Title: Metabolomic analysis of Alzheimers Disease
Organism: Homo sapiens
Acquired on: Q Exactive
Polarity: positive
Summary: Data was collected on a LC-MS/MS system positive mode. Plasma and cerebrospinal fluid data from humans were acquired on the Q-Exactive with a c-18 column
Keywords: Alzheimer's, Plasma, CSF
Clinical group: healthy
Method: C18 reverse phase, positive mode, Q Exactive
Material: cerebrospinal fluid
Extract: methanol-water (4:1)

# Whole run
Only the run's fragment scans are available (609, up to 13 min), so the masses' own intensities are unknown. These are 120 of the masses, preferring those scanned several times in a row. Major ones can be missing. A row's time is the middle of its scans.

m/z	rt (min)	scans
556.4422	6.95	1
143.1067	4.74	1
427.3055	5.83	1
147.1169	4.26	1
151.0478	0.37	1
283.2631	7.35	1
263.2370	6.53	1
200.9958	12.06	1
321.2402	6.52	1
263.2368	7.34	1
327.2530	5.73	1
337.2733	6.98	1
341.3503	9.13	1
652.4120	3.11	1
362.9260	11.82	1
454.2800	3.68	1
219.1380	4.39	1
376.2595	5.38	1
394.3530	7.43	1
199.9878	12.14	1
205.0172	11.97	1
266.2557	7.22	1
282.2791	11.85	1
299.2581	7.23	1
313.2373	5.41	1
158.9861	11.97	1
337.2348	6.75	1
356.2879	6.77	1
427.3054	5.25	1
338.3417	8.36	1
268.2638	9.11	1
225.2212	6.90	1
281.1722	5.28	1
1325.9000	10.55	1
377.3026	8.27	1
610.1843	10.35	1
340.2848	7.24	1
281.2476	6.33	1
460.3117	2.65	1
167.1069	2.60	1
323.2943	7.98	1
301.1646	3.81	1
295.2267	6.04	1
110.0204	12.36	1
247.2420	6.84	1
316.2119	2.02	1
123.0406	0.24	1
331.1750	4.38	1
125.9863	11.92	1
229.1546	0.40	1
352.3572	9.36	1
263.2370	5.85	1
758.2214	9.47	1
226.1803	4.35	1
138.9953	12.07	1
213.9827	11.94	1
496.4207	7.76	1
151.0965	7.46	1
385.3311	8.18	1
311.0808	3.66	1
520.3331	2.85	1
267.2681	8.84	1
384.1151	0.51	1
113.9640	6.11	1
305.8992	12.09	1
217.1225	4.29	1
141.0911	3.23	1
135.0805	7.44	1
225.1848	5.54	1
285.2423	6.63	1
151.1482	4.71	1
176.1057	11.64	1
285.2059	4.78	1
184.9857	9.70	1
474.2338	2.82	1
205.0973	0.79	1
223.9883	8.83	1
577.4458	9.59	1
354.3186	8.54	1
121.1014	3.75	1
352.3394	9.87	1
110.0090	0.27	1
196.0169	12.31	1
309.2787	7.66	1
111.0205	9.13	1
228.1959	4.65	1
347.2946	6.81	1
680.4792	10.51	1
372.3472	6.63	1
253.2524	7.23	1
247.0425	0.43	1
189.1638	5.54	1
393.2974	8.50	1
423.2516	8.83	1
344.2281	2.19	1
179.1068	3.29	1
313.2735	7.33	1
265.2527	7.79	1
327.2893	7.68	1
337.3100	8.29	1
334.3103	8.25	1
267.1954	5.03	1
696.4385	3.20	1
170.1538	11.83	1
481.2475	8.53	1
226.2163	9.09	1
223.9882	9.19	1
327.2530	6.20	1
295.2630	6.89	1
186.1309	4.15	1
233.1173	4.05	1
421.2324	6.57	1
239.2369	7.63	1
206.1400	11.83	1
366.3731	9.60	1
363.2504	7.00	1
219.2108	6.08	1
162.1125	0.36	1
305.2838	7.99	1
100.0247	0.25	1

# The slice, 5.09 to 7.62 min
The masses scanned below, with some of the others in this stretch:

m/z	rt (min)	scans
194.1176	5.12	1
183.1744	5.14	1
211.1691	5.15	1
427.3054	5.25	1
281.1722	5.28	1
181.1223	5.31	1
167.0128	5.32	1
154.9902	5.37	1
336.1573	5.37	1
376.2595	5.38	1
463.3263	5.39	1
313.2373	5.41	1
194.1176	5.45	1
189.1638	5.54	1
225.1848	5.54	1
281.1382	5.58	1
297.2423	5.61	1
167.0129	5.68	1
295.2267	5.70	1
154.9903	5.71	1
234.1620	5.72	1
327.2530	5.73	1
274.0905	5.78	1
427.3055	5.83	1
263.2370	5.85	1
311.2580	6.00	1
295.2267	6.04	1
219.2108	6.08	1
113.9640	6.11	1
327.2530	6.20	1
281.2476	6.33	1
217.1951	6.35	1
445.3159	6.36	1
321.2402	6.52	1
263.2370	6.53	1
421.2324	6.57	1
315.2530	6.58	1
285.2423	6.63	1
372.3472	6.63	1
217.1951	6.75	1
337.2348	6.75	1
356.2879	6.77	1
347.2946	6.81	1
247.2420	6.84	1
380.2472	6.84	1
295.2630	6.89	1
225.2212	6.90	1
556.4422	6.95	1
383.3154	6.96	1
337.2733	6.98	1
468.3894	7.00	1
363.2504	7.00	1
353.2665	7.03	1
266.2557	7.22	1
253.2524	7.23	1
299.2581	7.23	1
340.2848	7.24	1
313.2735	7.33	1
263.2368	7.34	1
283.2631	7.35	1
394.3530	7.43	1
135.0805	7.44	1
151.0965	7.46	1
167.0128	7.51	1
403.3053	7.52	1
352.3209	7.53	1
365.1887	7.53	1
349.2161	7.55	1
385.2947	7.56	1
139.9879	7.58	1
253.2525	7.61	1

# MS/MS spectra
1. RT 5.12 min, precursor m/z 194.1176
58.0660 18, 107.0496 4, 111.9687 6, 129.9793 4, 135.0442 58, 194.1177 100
[M]+ of C11H16NO2; best candidate, uncertain: (4-carboxyphenyl)methyl-trimethylazanium, C[N+](C)(C)Cc1ccc(C(=O)O)cc1.
Assigned peaks:
58.0660 = C3H8N+ (C8H8O2 lost)
107.0496 = C7H7O+ (C4H9NO lost)
135.0442 = C8H7O2+ (C3H9N lost)
194.1177 = precursor
Ranked candidates for C11H16NO2 [M]+:
(4-carboxyphenyl)methyl-trimethylazanium, C[N+](C)(C)Cc1ccc(C(=O)O)cc1 0.58
(3-carboxyphenyl)methyl-trimethylazanium, C[N+](C)(C)Cc1cccc(C(=O)O)c1 0.06
not listed 0.36

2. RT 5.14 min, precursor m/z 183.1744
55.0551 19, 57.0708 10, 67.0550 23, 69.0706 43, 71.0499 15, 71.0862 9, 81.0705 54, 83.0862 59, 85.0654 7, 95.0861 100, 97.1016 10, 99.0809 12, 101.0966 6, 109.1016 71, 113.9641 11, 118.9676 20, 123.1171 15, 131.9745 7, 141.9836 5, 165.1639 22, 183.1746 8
Ion C12H23O+, likely [M+H]+ of C12H22O; structure open.
Assigned peaks:
55.0551 = C4H7+ (C8H16O lost)
57.0708 = C4H9+ (C8H14O lost)
67.0550 = C5H7+ (C7H16O lost)
69.0706 = C5H9+ (C7H14O lost)
71.0499 = C4H7O+ (C8H16 lost)
71.0862 = C5H11+ (C7H12O lost)
81.0705 = C6H9+ (C6H14O lost)
83.0862 = C6H11+ (C6H12O lost)
85.0654 = C5H9O+ (C7H14 lost)
95.0861 = C7H11+ (C5H12O lost)
97.1016 = C7H13+ (C5H10O lost)
99.0809 = C6H11O+ (C6H12 lost)
101.0966 = C6H13O+ (C6H10 lost)
109.1016 = C8H13+ (C4H10O lost)
123.1171 = C9H15+ (C3H8O lost)
165.1639 = C12H21+ (H2O lost)
183.1746 = precursor

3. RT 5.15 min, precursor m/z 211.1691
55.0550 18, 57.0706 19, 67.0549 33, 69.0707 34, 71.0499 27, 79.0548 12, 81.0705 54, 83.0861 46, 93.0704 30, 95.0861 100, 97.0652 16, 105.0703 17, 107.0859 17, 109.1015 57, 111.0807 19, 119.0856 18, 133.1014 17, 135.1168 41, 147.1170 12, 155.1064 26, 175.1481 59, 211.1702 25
Probably FA 13:1;O, C13H24O3, as [M+H-H2O]+.
Assigned peaks:
55.0550 = C4H7+ (C9H16O2 lost)
57.0706 = C4H9+ (C9H14O2 lost)
67.0549 = C5H7+ (C8H16O2 lost)
69.0707 = C5H9+ (C8H14O2 lost)
71.0499 = C4H7O+ (C9H16O lost)
79.0548 = C6H7+ (C7H16O2 lost)
81.0705 = C6H9+ (C7H14O2 lost)
83.0861 = C6H11+ (C7H12O2 lost)
93.0704 = C7H9+ (C6H14O2 lost)
95.0861 = C7H11+ (C6H12O2 lost)
97.0652 = C6H9O+ (C7H14O lost)
105.0703 = C8H9+
107.0859 = C8H11+ (C5H12O2 lost)
109.1015 = C8H13+ (C5H10O2 lost)
111.0807 = C7H11O+ (C6H12O lost)
133.1014 = C10H13+
135.1168 = C10H15+ (C3H8O2 lost)
147.1170 = C11H15+
155.1064 = C9H15O2+ (C4H8 lost)
175.1481 = C13H19+ (2 H2O lost)
211.1702 = precursor

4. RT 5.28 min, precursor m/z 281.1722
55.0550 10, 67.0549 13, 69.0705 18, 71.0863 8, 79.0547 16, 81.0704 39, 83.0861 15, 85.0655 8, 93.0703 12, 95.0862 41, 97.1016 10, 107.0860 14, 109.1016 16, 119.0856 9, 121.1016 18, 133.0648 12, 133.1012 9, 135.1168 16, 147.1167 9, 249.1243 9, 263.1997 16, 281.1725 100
Ion C14H26NaO4+, likely [M+Na]+ of C14H26O4; structure open. This scan alone may not settle the call.
Assigned peaks:
55.0550 = C4H7+
67.0549 = C5H7+
69.0705 = C5H9+
71.0863 = C5H11+
79.0547 = C6H7+
81.0704 = C6H9+
83.0861 = C6H11+ (C8H15NaO4 lost)
85.0655 = C5H9O+ (C9H17NaO3 lost)
93.0703 = C7H9+
95.0862 = C7H11+ (C7H15NaO4 lost)
97.1016 = C7H13+ (C7H13NaO4 lost)
107.0860 = C8H11+
109.1016 = C8H13+ (C6H13NaO4 lost)
119.0856 = C9H11+
121.1016 = C9H13+
133.0648 = C9H9O+
133.1012 = C10H13+
135.1168 = C10H15+
147.1167 = C11H15+
281.1725 = precursor
Ranked candidates for C14H26O4 [M+Na]+:
Tetradecanedioic acid, O=C(O)CCCCCCCCCCCCC(=O)O 0.14
not listed 0.86

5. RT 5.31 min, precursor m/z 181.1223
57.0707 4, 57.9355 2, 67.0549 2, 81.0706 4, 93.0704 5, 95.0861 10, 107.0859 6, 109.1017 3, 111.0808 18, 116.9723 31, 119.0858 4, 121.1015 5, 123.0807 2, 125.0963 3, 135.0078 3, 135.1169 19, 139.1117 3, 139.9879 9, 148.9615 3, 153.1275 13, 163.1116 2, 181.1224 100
Ion formula C11H17O2+; adduct and structure open.
Assigned peaks:
57.0707 = C4H9+ (C7H8O2 lost)
67.0549 = C5H7+ (C6H10O2 lost)
81.0706 = C6H9+ (C5H8O2 lost)
93.0704 = C7H9+ (C4H8O2 lost)
95.0861 = C7H11+ (C4H6O2 lost)
107.0859 = C8H11+ (C3H6O2 lost)
109.1017 = C8H13+ (C3H4O2 lost)
111.0808 = C7H11O+ (C4H6O lost)
119.0858 = C9H11+ (C2H6O2 lost)
121.1015 = C9H13+ (C2H4O2 lost)
123.0807 = C8H11O+ (C3H6O lost)
125.0963 = C8H13O+ (C3H4O lost)
135.1169 = C10H15+ (CH2O2 lost)
139.1117 = C9H15O+ (C2H2O lost)
153.1275 = C10H17O+ (CO lost)
163.1116 = C11H15O+ (H2O lost)
181.1224 = precursor

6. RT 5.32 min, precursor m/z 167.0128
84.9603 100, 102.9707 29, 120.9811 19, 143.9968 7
Likely inorganic or metal-containing ion.

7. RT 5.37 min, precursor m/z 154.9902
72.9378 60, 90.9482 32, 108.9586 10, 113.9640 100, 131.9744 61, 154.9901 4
Likely inorganic or metal-containing ion.

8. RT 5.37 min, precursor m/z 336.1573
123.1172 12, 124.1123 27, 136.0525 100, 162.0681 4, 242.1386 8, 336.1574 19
Tentative composition C15H27ClNO5+.
Assigned peaks:
123.1172 = C9H15+
124.1123 = C8H14N+
136.0525 = C5H11ClNO+
162.0681 = C7H13ClNO+ (C8H14O4 lost)
336.1574 = precursor
Ranked candidates for C15H26ClNO5 [M+H]+:
CC1(C)CC(OC(=O)CCC(=O)O)CC(C)(C)N1OCCCl (in silico) 0.15
not listed 0.85

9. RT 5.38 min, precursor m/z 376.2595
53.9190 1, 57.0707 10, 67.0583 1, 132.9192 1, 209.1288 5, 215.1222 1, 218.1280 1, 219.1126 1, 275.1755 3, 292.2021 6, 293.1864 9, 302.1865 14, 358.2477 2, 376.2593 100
Ion formula C21H34N3O3+; adduct and structure open.

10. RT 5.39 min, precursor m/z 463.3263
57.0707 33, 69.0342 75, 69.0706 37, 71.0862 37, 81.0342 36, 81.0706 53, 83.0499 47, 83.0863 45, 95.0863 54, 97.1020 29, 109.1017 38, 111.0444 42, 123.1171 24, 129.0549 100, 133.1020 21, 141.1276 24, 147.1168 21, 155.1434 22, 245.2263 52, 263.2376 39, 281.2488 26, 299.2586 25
Ion C24H47O8+, likely [M+H]+ of C24H46O8; structure open. Class: Fatty Acyls.
Assigned peaks:
57.0707 = C4H9+
69.0342 = C4H5O+
69.0706 = C5H9+
71.0862 = C5H11+
81.0342 = C5H5O+
81.0706 = C6H9+
83.0499 = C5H7O+
83.0863 = C6H11+
95.0863 = C7H11+
97.1020 = C7H13+
109.1017 = C8H13+
111.0444 = C6H7O2+
123.1171 = C9H15+
129.0549 = C6H9O3+
133.1020 = C10H13+
141.1276 = C9H17O+
147.1168 = C11H15+
155.1434 = C10H19O+
281.2488 = C18H33O2+ (C6H14O6 lost)
299.2586 = C18H35O3+ (C6H12O5 lost)
Ranked candidates for C24H46O8 [M+H]+:
CCCCCCCCC1OC1CCCCCCCC(=O)OCC(O)C(O)C(O)C(O)CO 0.09
CCCCCCCCC(O)C(O)CCCCCCCC(=O)OCC(O)C1OCC(O)C1O (in silico) 0.07
not listed 0.84

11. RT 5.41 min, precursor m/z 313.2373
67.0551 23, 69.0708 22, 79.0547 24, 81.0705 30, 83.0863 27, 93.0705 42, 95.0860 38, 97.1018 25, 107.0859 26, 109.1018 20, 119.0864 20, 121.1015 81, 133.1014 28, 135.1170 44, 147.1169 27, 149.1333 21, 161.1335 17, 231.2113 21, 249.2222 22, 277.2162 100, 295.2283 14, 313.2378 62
Ion formula C18H33O4+; adduct and structure open.
Assigned peaks:
67.0551 = C5H7+
69.0708 = C5H9+
79.0547 = C6H7+
81.0705 = C6H9+
83.0863 = C6H11+
93.0705 = C7H9+
95.0860 = C7H11+
97.1018 = C7H13+
107.0859 = C8H11+
109.1018 = C8H13+
119.0864 = C9H11+
121.1015 = C9H13+ (C9H20O4 lost)
133.1014 = C10H13+
135.1170 = C10H15+ (C8H18O4 lost)
147.1169 = C11H15+
149.1333 = C11H17+ (C7H16O4 lost)
161.1335 = C12H17+
231.2113 = C17H27+
249.2222 = C17H29O+ (CH2O2 + H2O lost)
295.2283 = C18H31O3+ (H2O lost)
313.2378 = precursor

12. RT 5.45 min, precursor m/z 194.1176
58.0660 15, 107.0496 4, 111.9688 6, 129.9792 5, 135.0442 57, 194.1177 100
[M]+ of C11H16NO2; best candidate, uncertain: (4-carboxyphenyl)methyl-trimethylazanium, C[N+](C)(C)Cc1ccc(C(=O)O)cc1.
Assigned peaks:
58.0660 = C3H8N+ (C8H8O2 lost)
107.0496 = C7H7O+ (C4H9NO lost)
135.0442 = C8H7O2+ (C3H9N lost)
194.1177 = precursor
Ranked candidates for C11H16NO2 [M]+:
(4-carboxyphenyl)methyl-trimethylazanium, C[N+](C)(C)Cc1ccc(C(=O)O)cc1 0.58
(3-carboxyphenyl)methyl-trimethylazanium, C[N+](C)(C)Cc1cccc(C(=O)O)c1 0.06
not listed 0.36

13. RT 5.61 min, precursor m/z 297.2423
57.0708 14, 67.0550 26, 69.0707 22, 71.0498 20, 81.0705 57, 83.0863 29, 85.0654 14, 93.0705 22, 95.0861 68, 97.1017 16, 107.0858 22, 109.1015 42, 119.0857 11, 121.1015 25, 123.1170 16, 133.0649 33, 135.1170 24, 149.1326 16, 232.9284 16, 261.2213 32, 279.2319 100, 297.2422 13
Ion formula C18H33O3+; adduct and structure open.
Assigned peaks:
57.0708 = C4H9+
67.0550 = C5H7+
69.0707 = C5H9+
71.0498 = C4H7O+
81.0705 = C6H9+
83.0863 = C6H11+
85.0654 = C5H9O+
93.0705 = C7H9+
95.0861 = C7H11+
97.1017 = C7H13+
107.0858 = C8H11+ (C10H22O3 lost)
109.1015 = C8H13+ (C10H20O3 lost)
119.0857 = C9H11+
121.1015 = C9H13+ (C9H20O3 lost)
123.1170 = C9H15+ (C9H18O3 lost)
133.0649 = C9H9O+
135.1170 = C10H15+ (C8H18O3 lost)
149.1326 = C11H17+ (C7H16O3 lost)
297.2422 = precursor

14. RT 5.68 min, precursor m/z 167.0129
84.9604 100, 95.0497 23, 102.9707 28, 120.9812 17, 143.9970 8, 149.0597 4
Likely inorganic or metal-containing ion.

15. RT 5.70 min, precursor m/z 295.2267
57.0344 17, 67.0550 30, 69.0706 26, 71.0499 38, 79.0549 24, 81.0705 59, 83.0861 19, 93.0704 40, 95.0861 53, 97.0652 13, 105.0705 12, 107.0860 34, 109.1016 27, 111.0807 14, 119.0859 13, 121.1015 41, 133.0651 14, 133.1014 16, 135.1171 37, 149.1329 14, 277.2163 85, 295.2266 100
Ion formula C18H31O3+; adduct and structure open.
Assigned peaks:
57.0344 = C3H5O+
67.0550 = C5H7+
69.0706 = C5H9+
71.0499 = C4H7O+
79.0549 = C6H7+
81.0705 = C6H9+
83.0861 = C6H11+
93.0704 = C7H9+
95.0861 = C7H11+
97.0652 = C6H9O+ (C12H22O2 lost)
105.0705 = C8H9+ (C10H22O3 lost)
107.0860 = C8H11+ (C10H20O3 lost)
109.1016 = C8H13+ (C10H18O3 lost)
111.0807 = C7H11O+ (C11H20O2 lost)
119.0859 = C9H11+ (C9H20O3 lost)
121.1015 = C9H13+ (C9H18O3 lost)
133.0651 = C9H9O+
133.1014 = C10H13+ (C8H18O3 lost)
135.1171 = C10H15+ (C8H16O3 lost)
149.1329 = C11H17+ (C7H14O3 lost)
295.2266 = precursor

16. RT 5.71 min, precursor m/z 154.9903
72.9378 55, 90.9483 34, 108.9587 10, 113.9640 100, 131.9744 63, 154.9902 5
Likely inorganic or metal-containing ion.

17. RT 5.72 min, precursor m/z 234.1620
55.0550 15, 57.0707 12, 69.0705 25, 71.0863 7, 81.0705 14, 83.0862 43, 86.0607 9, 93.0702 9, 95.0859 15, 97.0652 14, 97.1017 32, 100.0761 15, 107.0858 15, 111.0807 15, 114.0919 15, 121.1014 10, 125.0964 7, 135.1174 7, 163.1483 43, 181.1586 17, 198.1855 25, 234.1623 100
Tentative composition C12H25ClNO+.
Assigned peaks:
55.0550 = C4H7+ (C8H18ClNO lost)
57.0707 = C4H9+ (C8H16ClNO lost)
69.0705 = C5H9+ (C7H16ClNO lost)
71.0863 = C5H11+ (C7H14ClNO lost)
81.0705 = C6H9+
83.0862 = C6H11+ (C6H14ClNO lost)
86.0607 = C4H8NO+ (C8H17Cl lost)
93.0702 = C7H9+
95.0859 = C7H11+
97.0652 = C6H9O+
97.1017 = C7H13+ (C5H12ClNO lost)
100.0761 = C5H10NO+ (C7H15Cl lost)
107.0858 = C8H11+
111.0807 = C7H11O+
114.0919 = C6H12NO+ (C6H13Cl lost)
121.1014 = C9H13+
125.0964 = C8H13O+
198.1855 = C12H24NO+ (HCl lost)
234.1623 = precursor
Ranked candidates for C12H24ClNO [M+H]+:
12-chlorododecanamide, NC(=O)CCCCCCCCCCCCl 0.37
not listed 0.63

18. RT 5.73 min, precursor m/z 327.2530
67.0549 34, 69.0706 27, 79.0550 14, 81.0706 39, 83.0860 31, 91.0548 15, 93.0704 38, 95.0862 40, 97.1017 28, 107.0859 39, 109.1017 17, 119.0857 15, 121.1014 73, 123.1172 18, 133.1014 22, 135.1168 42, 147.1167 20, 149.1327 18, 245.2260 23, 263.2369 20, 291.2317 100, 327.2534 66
Ion formula C19H35O4+; adduct and structure open.
Assigned peaks:
67.0549 = C5H7+
69.0706 = C5H9+
79.0550 = C6H7+
81.0706 = C6H9+
83.0860 = C6H11+
91.0548 = C7H7+
93.0704 = C7H9+
95.0862 = C7H11+
97.1017 = C7H13+
107.0859 = C8H11+
109.1017 = C8H13+
119.0857 = C9H11+
121.1014 = C9H13+
123.1172 = C9H15+
133.1014 = C10H13+
135.1168 = C10H15+ (C9H20O4 lost)
147.1167 = C11H15+
149.1327 = C11H17+ (C8H18O4 lost)
327.2534 = precursor

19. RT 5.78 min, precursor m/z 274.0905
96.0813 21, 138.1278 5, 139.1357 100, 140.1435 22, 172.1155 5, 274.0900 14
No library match. No formula scored well. By mass alone: 96.0813 C6H10N+.

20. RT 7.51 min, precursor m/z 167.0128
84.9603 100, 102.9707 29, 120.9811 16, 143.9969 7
Likely inorganic or metal-containing ion.

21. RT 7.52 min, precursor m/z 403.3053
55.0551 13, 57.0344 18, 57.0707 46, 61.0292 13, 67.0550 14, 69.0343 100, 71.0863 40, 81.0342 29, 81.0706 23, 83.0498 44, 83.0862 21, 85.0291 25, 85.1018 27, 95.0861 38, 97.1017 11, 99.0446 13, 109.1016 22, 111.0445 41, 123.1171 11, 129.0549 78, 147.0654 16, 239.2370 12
Tentatively Span 40, CCCCCCCCCCCCCCCC(=O)OCC(O)C1OCC(O)C1O or a related isomer (C22H42O6, [M+H]+). Class: Fatty Acyls.
Assigned peaks:
55.0551 = C4H7+
57.0344 = C3H5O+
57.0707 = C4H9+
61.0292 = C2H5O2+
67.0550 = C5H7+
69.0343 = C4H5O+
71.0863 = C5H11+
81.0342 = C5H5O+
81.0706 = C6H9+
83.0498 = C5H7O+
83.0862 = C6H11+
85.0291 = C4H5O2+
85.1018 = C6H13+
95.0861 = C7H11+
97.1017 = C7H13+
99.0446 = C5H7O2+
109.1016 = C8H13+
111.0445 = C6H7O2+
123.1171 = C9H15+
129.0549 = C6H9O3+
147.0654 = C6H11O4+
239.2370 = C16H31O+ (C6H12O5 lost)

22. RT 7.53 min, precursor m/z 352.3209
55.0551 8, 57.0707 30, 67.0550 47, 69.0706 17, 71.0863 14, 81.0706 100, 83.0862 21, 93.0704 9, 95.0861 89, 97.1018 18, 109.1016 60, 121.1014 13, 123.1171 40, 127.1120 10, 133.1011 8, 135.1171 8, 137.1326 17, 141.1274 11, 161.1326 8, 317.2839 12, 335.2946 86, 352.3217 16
Tentatively the lipid FA 22:3 (C22H38O2, [M+NH4]+).
Assigned peaks:
55.0551 = C4H7+
57.0707 = C4H9+
67.0550 = C5H7+
69.0706 = C5H9+
71.0863 = C5H11+
81.0706 = C6H9+
83.0862 = C6H11+
93.0704 = C7H9+
95.0861 = C7H11+
97.1018 = C7H13+
109.1016 = C8H13+
121.1014 = C9H13+
123.1171 = C9H15+
127.1120 = C8H15O+
133.1011 = C10H13+
135.1171 = C10H15+
137.1326 = C10H17+
141.1274 = C9H17O+
161.1326 = C12H17+
352.3217 = precursor

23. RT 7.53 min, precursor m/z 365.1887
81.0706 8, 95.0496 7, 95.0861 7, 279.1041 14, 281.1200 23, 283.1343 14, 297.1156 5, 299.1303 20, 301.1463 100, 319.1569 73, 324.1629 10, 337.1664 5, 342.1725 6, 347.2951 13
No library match. No formula scored well. By mass alone: 95.0861 C7H11+, 95.0496 C6H7O+, 81.0706 C6H9+.

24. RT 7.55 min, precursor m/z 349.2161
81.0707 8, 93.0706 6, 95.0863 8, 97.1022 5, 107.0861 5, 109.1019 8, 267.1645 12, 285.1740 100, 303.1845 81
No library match. No formula scored well. By mass alone: 109.1019 C8H13+, 107.0861 C8H11+, 95.0863 C7H11+, 93.0706 C7H9+.

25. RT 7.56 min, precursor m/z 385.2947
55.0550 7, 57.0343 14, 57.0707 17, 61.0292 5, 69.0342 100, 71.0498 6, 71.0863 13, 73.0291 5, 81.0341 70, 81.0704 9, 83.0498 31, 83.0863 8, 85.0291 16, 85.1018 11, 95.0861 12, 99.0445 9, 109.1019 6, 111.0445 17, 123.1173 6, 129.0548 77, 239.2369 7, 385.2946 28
Appears at about the same time as scan 21, and the two masses fit one molecule, C22H42O6, as [M+H]+ there and [M+H-H2O]+ here. Tentatively Span 40, CCCCCCCCCCCCCCCC(=O)OCC(O)C1OCC(O)C1O or a related isomer (C22H42O6, [M+H-H2O]+).
Assigned peaks:
55.0550 = C4H7+
57.0343 = C3H5O+
57.0707 = C4H9+
61.0292 = C2H5O2+
69.0342 = C4H5O+
71.0498 = C4H7O+
71.0863 = C5H11+
73.0291 = C3H5O2+
81.0341 = C5H5O+
81.0704 = C6H9+
83.0498 = C5H7O+
83.0863 = C6H11+
85.0291 = C4H5O2+
85.1018 = C6H13+
95.0861 = C7H11+
99.0445 = C5H7O2+
109.1019 = C8H13+
111.0445 = C6H7O2+
123.1173 = C9H15+
129.0548 = C6H9O3+
385.2946 = precursor

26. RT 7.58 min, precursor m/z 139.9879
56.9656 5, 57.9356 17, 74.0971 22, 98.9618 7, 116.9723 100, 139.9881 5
Likely inorganic or metal-containing ion.

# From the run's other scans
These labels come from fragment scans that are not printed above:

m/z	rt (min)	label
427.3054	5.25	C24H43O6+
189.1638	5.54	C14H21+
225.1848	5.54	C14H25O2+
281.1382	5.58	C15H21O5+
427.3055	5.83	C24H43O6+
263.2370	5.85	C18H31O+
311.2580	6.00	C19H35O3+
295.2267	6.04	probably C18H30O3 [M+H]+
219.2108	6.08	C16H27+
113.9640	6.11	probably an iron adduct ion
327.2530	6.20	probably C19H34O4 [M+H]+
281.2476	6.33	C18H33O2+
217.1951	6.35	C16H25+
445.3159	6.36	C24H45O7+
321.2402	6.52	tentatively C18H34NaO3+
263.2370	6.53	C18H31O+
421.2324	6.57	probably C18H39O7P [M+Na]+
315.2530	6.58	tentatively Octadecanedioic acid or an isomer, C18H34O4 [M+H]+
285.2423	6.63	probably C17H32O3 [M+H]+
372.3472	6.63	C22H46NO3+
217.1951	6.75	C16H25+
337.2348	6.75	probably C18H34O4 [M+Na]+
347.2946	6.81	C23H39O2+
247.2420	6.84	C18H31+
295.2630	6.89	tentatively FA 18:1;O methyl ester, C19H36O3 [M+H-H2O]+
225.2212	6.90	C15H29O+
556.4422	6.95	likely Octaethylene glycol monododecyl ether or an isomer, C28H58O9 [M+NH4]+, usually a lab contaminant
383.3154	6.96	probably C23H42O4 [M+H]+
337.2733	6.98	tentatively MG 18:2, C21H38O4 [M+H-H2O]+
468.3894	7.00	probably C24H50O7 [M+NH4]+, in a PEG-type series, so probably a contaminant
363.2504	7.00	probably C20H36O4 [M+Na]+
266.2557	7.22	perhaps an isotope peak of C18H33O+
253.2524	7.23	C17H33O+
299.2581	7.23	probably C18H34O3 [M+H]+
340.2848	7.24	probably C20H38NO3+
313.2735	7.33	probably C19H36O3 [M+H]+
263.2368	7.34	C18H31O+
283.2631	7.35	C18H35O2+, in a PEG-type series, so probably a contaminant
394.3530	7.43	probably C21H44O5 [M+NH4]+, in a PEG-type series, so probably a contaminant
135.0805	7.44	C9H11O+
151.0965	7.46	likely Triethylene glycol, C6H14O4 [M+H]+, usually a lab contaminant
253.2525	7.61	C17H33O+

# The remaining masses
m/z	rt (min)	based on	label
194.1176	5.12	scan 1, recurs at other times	tentatively (4-carboxyphenyl)methyl-trimethylazanium, C11H16NO2 [M]+, usually a lab contaminant (perhaps background, or a peak's tail)
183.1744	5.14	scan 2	probably C12H22O [M+H]+
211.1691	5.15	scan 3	likely FA 13:1;O, C13H24O3 [M+H-H2O]+
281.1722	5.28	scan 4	probably C14H26O4 [M+Na]+
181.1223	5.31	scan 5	C11H17O2+
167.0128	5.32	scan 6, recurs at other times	probably an inorganic or metal-containing ion (perhaps background, or a peak's tail)
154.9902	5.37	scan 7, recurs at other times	probably an inorganic or metal-containing ion (perhaps background, or a peak's tail)
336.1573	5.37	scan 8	tentatively C15H27ClNO5+
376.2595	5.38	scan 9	probably C21H34N3O3+
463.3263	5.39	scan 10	probably C24H46O8 [M+H]+
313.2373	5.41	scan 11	C18H33O4+
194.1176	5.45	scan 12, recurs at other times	tentatively (4-carboxyphenyl)methyl-trimethylazanium, C11H16NO2 [M]+, usually a lab contaminant (perhaps background, or a peak's tail)
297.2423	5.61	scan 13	C18H33O3+
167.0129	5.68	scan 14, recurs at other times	probably an inorganic or metal-containing ion (perhaps background, or a peak's tail)
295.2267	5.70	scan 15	C18H31O3+
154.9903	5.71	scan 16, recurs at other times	probably an inorganic or metal-containing ion (perhaps background, or a peak's tail)
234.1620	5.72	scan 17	tentatively C12H25ClNO+
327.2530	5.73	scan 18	C19H35O4+
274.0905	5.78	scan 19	unlabelled
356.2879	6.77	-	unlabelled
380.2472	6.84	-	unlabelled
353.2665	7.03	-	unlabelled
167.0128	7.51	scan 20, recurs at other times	probably an inorganic or metal-containing ion (perhaps background, or a peak's tail)
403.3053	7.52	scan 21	tentatively Span 40 or an isomer, C22H42O6 [M+H]+, usually a lab contaminant
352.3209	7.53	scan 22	tentatively FA 22:3, C22H38O2 [M+NH4]+
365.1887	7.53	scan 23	unlabelled
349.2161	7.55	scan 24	unlabelled
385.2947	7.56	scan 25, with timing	probably [M+H-H2O]+ of the molecule that gives 403.3053 (tentatively Span 40 or an isomer), usually a lab contaminant
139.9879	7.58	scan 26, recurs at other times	probably an inorganic or metal-containing ion (perhaps background, or a peak's tail)

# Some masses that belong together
- At 7.52 min, 2 masses probably come from one molecule, tentatively Span 40 or an isomer (C22H42O6), usually a lab contaminant: 403.3053 [M+H]+ and 385.2947 [M+H-H2O]+.